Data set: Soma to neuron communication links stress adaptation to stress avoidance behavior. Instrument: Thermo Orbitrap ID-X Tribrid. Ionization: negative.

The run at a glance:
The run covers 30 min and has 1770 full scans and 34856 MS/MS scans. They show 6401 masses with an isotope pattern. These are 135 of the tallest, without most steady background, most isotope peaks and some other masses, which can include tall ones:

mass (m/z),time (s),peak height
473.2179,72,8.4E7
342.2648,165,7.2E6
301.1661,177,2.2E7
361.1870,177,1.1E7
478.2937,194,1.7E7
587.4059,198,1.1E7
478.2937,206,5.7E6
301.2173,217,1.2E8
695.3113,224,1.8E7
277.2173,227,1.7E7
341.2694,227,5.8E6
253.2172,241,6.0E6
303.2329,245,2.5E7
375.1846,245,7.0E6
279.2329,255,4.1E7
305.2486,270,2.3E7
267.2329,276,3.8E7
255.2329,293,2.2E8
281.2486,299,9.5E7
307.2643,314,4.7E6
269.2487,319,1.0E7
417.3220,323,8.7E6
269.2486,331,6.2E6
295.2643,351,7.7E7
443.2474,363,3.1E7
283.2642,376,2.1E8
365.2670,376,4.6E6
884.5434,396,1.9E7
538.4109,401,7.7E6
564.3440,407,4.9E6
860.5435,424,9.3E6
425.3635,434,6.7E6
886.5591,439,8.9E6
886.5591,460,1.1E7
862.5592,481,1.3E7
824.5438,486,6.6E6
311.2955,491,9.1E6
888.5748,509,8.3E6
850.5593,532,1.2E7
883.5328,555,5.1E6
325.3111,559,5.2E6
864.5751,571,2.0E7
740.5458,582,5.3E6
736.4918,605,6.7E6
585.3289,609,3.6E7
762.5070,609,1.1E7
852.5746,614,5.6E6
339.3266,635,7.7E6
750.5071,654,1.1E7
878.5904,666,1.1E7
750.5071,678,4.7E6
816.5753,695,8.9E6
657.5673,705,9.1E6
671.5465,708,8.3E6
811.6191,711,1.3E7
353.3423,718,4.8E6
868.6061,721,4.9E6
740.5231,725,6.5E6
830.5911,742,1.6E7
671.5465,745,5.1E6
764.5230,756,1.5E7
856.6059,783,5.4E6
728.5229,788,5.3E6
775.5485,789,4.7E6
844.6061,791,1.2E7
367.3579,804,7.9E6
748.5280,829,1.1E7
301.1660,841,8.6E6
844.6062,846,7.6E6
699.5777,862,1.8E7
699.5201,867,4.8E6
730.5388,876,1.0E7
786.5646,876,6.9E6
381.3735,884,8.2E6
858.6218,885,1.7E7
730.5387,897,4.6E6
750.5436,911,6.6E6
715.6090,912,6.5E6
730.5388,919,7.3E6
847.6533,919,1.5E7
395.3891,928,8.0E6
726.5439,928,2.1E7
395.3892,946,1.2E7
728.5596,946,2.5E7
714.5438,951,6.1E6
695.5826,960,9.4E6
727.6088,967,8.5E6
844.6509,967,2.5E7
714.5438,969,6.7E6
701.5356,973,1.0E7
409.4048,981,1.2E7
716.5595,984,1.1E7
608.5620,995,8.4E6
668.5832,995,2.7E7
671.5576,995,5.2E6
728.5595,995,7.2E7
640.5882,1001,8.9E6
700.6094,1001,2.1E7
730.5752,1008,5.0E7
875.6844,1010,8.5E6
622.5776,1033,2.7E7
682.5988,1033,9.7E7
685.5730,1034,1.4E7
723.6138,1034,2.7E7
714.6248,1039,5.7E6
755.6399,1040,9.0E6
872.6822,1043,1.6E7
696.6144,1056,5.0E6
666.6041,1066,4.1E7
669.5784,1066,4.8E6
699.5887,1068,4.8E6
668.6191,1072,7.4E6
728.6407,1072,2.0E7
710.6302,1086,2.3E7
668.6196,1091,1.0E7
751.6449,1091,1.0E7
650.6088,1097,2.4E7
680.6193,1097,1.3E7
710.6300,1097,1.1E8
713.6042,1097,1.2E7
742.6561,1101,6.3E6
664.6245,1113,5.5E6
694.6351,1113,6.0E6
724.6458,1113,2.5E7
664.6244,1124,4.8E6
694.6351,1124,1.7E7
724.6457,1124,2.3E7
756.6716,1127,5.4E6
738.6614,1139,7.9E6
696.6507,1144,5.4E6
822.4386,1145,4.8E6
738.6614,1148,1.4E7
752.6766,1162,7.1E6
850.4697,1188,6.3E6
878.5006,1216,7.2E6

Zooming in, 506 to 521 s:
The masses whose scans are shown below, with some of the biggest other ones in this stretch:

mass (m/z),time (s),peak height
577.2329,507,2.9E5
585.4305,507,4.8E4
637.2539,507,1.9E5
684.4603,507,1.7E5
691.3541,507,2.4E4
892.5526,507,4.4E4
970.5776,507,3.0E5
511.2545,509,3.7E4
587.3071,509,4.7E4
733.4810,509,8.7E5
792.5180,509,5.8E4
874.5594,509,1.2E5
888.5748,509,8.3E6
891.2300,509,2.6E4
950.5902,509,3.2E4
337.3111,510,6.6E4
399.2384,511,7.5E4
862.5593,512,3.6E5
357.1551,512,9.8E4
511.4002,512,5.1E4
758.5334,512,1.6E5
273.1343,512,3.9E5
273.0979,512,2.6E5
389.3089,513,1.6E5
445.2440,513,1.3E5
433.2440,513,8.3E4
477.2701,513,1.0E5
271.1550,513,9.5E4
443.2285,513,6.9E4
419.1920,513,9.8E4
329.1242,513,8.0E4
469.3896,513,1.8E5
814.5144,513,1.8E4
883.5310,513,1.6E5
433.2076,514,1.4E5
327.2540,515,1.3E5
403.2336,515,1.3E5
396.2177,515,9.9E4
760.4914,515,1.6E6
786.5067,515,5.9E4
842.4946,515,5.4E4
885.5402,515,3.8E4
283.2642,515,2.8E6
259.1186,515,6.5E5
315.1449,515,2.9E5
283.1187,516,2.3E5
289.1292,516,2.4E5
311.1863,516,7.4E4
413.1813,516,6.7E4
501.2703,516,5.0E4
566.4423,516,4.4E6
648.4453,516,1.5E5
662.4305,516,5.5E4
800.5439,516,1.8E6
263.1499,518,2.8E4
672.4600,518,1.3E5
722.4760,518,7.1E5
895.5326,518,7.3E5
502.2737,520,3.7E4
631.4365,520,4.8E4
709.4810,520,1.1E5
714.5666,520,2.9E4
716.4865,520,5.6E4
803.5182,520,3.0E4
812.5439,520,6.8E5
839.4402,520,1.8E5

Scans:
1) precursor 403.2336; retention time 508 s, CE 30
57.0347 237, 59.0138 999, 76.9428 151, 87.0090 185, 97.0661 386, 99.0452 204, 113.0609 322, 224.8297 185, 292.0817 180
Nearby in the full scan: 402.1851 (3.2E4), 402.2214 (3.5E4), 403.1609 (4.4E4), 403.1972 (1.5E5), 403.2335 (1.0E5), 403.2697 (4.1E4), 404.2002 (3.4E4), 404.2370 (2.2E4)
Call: Peaks explained: 113.0609 C6H9O2-, 99.0452 C5H7O2-, 97.0661 C6H9O-, 87.0090 C3H3O3-, 59.0138 C2H3O2-, 57.0347 C3H5O-. Composition C20H35O8-; not identified further.

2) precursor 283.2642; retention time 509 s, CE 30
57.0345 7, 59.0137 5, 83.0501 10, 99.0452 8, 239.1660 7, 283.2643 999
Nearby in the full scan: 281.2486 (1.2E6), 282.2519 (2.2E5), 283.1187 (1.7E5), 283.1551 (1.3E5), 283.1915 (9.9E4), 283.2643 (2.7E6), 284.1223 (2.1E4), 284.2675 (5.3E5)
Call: Composition C18H35O2-; not identified further. Likely class: Fatty Acyls. May be an in-source fragment.

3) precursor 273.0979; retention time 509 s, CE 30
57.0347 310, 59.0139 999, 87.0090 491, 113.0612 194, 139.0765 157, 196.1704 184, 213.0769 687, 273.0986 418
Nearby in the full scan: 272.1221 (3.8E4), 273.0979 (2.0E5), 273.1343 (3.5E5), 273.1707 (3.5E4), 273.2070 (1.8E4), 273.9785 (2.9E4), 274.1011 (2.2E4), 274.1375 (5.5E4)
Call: Composition C12H17O7-; not identified further.

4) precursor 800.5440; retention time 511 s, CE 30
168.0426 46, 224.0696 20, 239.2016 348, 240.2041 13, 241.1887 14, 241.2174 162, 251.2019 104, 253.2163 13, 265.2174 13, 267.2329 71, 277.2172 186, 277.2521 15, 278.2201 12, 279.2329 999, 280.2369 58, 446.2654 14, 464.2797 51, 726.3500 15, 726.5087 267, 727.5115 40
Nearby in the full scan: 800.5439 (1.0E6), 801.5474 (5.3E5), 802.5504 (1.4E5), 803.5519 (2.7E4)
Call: PC 33:3, C41H76NO8P, [M+CH3COO]-; phosphatidylcholine by its class-specific fragments.

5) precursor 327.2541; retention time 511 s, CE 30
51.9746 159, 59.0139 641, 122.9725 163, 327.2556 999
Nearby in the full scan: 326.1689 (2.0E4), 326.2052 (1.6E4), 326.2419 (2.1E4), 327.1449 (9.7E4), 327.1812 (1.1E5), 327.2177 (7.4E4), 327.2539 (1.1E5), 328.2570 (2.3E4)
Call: Composition C19H35O4-; not identified further.

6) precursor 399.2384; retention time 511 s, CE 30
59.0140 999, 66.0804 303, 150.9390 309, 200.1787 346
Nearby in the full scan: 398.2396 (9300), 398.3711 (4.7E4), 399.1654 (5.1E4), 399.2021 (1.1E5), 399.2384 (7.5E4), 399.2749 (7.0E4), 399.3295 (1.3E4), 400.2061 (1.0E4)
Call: Composition C21H35O7-; not identified further.

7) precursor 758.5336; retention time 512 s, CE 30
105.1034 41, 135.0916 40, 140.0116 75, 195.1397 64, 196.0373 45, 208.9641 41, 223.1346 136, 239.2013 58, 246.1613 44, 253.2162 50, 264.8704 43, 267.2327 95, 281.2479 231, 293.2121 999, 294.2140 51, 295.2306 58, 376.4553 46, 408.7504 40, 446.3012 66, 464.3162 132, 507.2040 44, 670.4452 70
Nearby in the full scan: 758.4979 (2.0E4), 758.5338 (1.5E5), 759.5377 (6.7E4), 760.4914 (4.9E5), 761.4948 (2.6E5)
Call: A weak lead: PE O-36:3;O2, C41H78NO9P, [M-H]-.

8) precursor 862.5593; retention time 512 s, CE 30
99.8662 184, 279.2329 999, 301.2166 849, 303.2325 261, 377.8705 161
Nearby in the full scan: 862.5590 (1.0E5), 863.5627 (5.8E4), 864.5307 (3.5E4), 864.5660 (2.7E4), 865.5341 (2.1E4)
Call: Peaks explained: 303.2325 C20H31O2-, 301.2166 C20H29O2-, 279.2329 C18H31O2-. Composition C48H81NO10P-; not identified further. Likely class: Glycerophospholipids.

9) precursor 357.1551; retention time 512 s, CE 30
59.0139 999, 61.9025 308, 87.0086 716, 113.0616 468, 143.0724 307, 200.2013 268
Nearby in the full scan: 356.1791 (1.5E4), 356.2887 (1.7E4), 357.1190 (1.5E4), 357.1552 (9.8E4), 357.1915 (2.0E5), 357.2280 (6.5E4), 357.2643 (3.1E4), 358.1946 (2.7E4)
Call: Composition C17H25O8-; not identified further.

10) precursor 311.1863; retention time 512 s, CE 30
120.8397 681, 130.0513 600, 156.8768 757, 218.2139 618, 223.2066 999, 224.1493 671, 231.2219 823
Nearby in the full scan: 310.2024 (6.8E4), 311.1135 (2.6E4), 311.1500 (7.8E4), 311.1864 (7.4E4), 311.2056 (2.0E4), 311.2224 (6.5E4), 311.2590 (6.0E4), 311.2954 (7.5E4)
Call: Best ion formula, uncertain: C17H27O5-. A better scan would help confirm this. The spectrum may be mixed.

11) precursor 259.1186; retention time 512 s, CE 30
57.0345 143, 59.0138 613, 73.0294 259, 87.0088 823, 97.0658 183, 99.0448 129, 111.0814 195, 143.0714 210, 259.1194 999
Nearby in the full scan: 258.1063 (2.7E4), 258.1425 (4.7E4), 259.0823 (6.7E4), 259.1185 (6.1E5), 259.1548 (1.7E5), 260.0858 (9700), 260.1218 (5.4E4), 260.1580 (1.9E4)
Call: Fragment formulas: 143.0714 C7H11O3-, 87.0088 C3H3O3-, 73.0294 C3H5O2-, 59.0138 C2H3O2-. Composition C12H19O6-; not identified further.

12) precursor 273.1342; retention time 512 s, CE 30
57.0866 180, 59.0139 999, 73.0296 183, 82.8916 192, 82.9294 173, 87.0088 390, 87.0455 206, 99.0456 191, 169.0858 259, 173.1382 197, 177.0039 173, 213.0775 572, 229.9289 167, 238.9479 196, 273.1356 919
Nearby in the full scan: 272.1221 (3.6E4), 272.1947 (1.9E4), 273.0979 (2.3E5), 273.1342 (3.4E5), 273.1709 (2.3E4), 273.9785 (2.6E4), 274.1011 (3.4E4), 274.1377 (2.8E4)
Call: Composition C13H21O6-; not identified further.

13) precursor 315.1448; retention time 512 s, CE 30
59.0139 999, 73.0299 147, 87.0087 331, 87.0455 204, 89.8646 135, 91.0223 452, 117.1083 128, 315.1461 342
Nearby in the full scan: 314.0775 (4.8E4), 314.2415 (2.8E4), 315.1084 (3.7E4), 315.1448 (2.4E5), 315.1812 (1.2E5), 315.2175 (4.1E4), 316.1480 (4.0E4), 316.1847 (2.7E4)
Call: Composition C15H23O7-; not identified further. A better scan would help confirm this.

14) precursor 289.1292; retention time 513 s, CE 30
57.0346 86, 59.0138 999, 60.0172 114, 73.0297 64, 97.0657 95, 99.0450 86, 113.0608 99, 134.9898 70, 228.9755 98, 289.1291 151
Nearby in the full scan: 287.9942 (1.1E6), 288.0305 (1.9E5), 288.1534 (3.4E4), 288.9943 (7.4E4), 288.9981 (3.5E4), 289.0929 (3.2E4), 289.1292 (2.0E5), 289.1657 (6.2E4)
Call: Best ion formula, uncertain: C13H21O7-. The spectrum may be mixed.

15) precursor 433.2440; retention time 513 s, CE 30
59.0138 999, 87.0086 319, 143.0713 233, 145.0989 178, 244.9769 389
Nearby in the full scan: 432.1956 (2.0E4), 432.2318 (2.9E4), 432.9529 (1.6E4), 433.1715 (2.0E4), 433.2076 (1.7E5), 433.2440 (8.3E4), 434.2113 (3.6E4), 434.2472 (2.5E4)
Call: Best ion formula, uncertain: C21H37O9-. A better scan would help confirm this. The spectrum may be mixed.

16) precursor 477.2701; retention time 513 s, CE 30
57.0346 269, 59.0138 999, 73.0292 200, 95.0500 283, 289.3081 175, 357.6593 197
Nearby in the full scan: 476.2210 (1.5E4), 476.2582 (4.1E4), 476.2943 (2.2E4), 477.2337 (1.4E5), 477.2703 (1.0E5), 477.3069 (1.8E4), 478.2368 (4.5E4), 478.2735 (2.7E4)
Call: Best ion formula, uncertain: C23H41O10-. Another ion of the same compound would help confirm this. The spectrum may be mixed.

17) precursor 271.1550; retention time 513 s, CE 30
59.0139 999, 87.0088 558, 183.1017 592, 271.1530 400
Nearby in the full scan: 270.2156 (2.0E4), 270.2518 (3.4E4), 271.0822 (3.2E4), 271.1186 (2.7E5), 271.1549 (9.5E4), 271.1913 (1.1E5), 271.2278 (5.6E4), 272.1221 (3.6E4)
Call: Best ion formula, uncertain: C14H23O5-. The spectrum may be mixed.

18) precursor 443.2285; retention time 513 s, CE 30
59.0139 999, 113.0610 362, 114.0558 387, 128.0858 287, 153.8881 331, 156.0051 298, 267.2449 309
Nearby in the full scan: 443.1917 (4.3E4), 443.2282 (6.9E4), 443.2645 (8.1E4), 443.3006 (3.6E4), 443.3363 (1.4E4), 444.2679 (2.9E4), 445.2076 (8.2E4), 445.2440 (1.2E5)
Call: Best ion formula, uncertain: C22H35O9-. Another ion of the same compound would help confirm this. The spectrum may be mixed.

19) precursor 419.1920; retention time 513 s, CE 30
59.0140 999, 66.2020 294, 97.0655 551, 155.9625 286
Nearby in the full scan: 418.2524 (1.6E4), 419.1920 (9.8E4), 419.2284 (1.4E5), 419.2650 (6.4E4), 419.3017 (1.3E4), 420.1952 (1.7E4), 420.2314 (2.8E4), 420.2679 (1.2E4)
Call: Fragment formulas: 97.0655 C6H9O-, 59.0140 C2H3O2-. Composition C19H31O10-; not identified further. The spectrum may be mixed.

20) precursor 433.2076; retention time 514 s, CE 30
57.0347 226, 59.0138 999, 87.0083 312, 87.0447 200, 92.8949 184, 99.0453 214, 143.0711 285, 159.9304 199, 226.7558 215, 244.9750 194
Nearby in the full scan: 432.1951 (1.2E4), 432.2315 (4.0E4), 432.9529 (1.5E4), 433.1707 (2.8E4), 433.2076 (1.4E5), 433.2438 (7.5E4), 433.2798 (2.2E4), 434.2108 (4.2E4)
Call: Composition C20H33O10-; not identified further. A better scan would help confirm this.

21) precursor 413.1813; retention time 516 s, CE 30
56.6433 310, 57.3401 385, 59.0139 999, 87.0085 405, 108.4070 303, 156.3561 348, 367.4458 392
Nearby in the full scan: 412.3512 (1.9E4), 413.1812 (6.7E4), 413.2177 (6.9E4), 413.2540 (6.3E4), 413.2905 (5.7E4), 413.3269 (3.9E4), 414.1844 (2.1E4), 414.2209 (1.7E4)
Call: Peaks explained: 87.0085 C3H3O3-, 59.0139 C2H3O2-. Best ion formula, uncertain: C20H29O9-. Some main peaks are unassigned, so the spectrum may be mixed. The spectrum may be mixed.

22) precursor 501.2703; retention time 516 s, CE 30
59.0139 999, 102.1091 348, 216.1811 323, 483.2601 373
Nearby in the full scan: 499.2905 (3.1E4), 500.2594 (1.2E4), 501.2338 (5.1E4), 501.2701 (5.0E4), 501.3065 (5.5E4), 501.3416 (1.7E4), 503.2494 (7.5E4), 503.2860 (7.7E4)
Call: Losses from the precursor: H2O to 483.2601. Best ion formula, uncertain: C25H41O10-. Another ion of the same compound would help confirm this. The spectrum may be mixed.

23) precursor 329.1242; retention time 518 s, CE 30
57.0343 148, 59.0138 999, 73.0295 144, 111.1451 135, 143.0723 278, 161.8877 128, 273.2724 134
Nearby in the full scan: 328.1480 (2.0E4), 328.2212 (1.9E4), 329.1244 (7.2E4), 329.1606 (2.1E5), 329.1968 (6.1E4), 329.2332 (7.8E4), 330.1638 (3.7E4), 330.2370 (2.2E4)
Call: Best ion formula, uncertain: C15H21O8-. A better scan would help confirm this. The spectrum may be mixed.

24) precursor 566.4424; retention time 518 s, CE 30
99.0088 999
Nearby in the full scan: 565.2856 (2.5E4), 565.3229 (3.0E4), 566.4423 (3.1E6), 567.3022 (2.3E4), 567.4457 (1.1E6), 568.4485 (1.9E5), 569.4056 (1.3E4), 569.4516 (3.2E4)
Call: Best ion formula, uncertain: C33H60NO6-. A better scan would help confirm this.

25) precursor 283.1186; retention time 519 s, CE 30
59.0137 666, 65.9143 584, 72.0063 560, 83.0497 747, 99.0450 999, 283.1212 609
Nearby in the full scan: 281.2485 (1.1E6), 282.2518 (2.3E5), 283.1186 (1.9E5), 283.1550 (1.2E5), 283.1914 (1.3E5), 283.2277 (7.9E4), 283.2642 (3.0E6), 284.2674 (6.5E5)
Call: Best ion formula, uncertain: C14H19O6-. The spectrum may be mixed.

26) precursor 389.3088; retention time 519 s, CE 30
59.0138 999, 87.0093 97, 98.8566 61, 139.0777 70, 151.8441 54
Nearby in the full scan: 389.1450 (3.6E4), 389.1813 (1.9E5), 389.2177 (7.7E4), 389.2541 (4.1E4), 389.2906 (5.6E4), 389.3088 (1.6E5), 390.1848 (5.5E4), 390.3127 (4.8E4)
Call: Ranked ion formulas (unconfirmed): C22H45O3S- 0.11. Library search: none. The spectrum may be mixed.

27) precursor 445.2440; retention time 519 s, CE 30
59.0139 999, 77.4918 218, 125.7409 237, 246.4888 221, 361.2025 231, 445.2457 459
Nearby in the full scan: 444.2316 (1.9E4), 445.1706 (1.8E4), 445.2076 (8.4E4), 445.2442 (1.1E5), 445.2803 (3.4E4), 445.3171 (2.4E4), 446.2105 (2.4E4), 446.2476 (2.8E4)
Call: Best ion formula, uncertain: C22H37O9-. A better scan would help confirm this. The spectrum may be mixed.

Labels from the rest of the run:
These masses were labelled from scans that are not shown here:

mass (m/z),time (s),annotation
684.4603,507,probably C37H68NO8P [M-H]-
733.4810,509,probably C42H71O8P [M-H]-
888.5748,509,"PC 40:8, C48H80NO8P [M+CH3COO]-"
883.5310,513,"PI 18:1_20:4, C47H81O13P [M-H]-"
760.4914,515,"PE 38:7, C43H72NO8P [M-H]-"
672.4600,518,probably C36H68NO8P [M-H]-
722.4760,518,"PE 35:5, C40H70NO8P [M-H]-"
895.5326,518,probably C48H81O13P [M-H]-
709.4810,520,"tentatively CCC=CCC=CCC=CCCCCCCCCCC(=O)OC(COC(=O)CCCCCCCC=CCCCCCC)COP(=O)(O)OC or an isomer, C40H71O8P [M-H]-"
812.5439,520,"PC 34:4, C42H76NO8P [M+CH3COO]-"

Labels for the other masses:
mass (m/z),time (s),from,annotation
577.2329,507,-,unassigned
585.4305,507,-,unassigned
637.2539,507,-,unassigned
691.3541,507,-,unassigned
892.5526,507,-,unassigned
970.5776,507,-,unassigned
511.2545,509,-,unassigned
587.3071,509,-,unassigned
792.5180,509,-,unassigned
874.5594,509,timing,probably [M+HCOO]- of the molecule that gives 888.5748 (PC 40:8)
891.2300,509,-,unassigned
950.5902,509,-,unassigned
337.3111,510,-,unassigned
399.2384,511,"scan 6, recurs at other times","C21H35O7- (perhaps background, or a peak's tail)"
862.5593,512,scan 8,C48H81NO10P-
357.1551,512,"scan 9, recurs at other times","C17H25O8- (perhaps background, or a peak's tail)"
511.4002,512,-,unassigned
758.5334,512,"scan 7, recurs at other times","tentatively PE O-36:3;O2, C41H78NO9P [M-H]- (perhaps background, or a peak's tail)"
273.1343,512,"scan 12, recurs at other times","C13H21O6- (perhaps background, or a peak's tail)"
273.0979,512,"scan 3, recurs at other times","C12H17O7- (perhaps background, or a peak's tail)"
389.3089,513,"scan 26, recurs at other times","unassigned (perhaps background, or a peak's tail)"
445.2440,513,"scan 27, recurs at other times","tentatively C22H37O9- (the spectrum may be mixed) (perhaps background, or a peak's tail)"
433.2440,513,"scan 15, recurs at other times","tentatively C21H37O9- (the spectrum may be mixed) (perhaps background, or a peak's tail)"
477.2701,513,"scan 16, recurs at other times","tentatively C23H41O10- (the spectrum may be mixed) (perhaps background, or a peak's tail)"
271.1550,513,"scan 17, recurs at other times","tentatively C14H23O5- (the spectrum may be mixed) (perhaps background, or a peak's tail)"
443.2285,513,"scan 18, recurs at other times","tentatively C22H35O9- (the spectrum may be mixed) (perhaps background, or a peak's tail)"
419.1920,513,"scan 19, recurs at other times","C19H31O10- (the spectrum may be mixed) (perhaps background, or a peak's tail)"
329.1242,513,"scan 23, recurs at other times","tentatively C15H21O8- (the spectrum may be mixed) (perhaps background, or a peak's tail)"
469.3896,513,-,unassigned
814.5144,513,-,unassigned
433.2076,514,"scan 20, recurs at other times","probably C20H33O10- (perhaps background, or a peak's tail)"
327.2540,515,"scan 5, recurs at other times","C19H35O4- (perhaps background, or a peak's tail)"
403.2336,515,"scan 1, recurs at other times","C20H35O8- (perhaps background, or a peak's tail)"
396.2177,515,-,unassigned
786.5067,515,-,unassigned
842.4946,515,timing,probably [M-H+CH3COONa]- of the molecule that gives 760.4914 (PE 38:7)
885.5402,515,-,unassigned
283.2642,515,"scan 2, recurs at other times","C18H35O2- (perhaps background, or a peak's tail)"
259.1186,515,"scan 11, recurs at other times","C12H19O6- (perhaps background, or a peak's tail)"
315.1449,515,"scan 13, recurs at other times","probably C15H23O7- (perhaps background, or a peak's tail)"
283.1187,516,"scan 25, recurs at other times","tentatively C14H19O6- (the spectrum may be mixed) (perhaps background, or a peak's tail)"
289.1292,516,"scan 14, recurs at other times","tentatively C13H21O7- (the spectrum may be mixed) (perhaps background, or a peak's tail)"
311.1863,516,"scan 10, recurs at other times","tentatively C17H27O5- (the spectrum may be mixed) (perhaps background, or a peak's tail)"
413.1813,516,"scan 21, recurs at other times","tentatively C20H29O9- (the spectrum may be mixed) (perhaps background, or a peak's tail)"
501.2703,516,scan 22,tentatively C25H41O10- (the spectrum may be mixed)
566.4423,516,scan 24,tentatively C33H60NO6-
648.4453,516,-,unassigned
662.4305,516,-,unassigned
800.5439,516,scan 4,"PC 33:3, C41H76NO8P [M+CH3COO]-"
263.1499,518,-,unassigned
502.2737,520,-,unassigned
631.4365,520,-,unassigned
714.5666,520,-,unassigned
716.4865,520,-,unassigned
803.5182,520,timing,probably [M+NO3]- of the molecule that gives 800.5439 (PC 33:3)
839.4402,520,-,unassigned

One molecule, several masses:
- At 509 s, 2 masses probably come from one molecule, PC 40:8 (C48H80NO8P): 888.5748 [M+CH3COO]- and 874.5594 [M+HCOO]-.
- At 515 s, 2 masses probably come from one molecule, PE 38:7 (C43H72NO8P): 760.4914 [M-H]- and 842.4946 [M-H+CH3COONa]-.
- At 516 s, 2 masses probably come from one molecule, PC 33:3 (C41H76NO8P): 800.5439 [M+CH3COO]- and 803.5182 [M+NO3]-.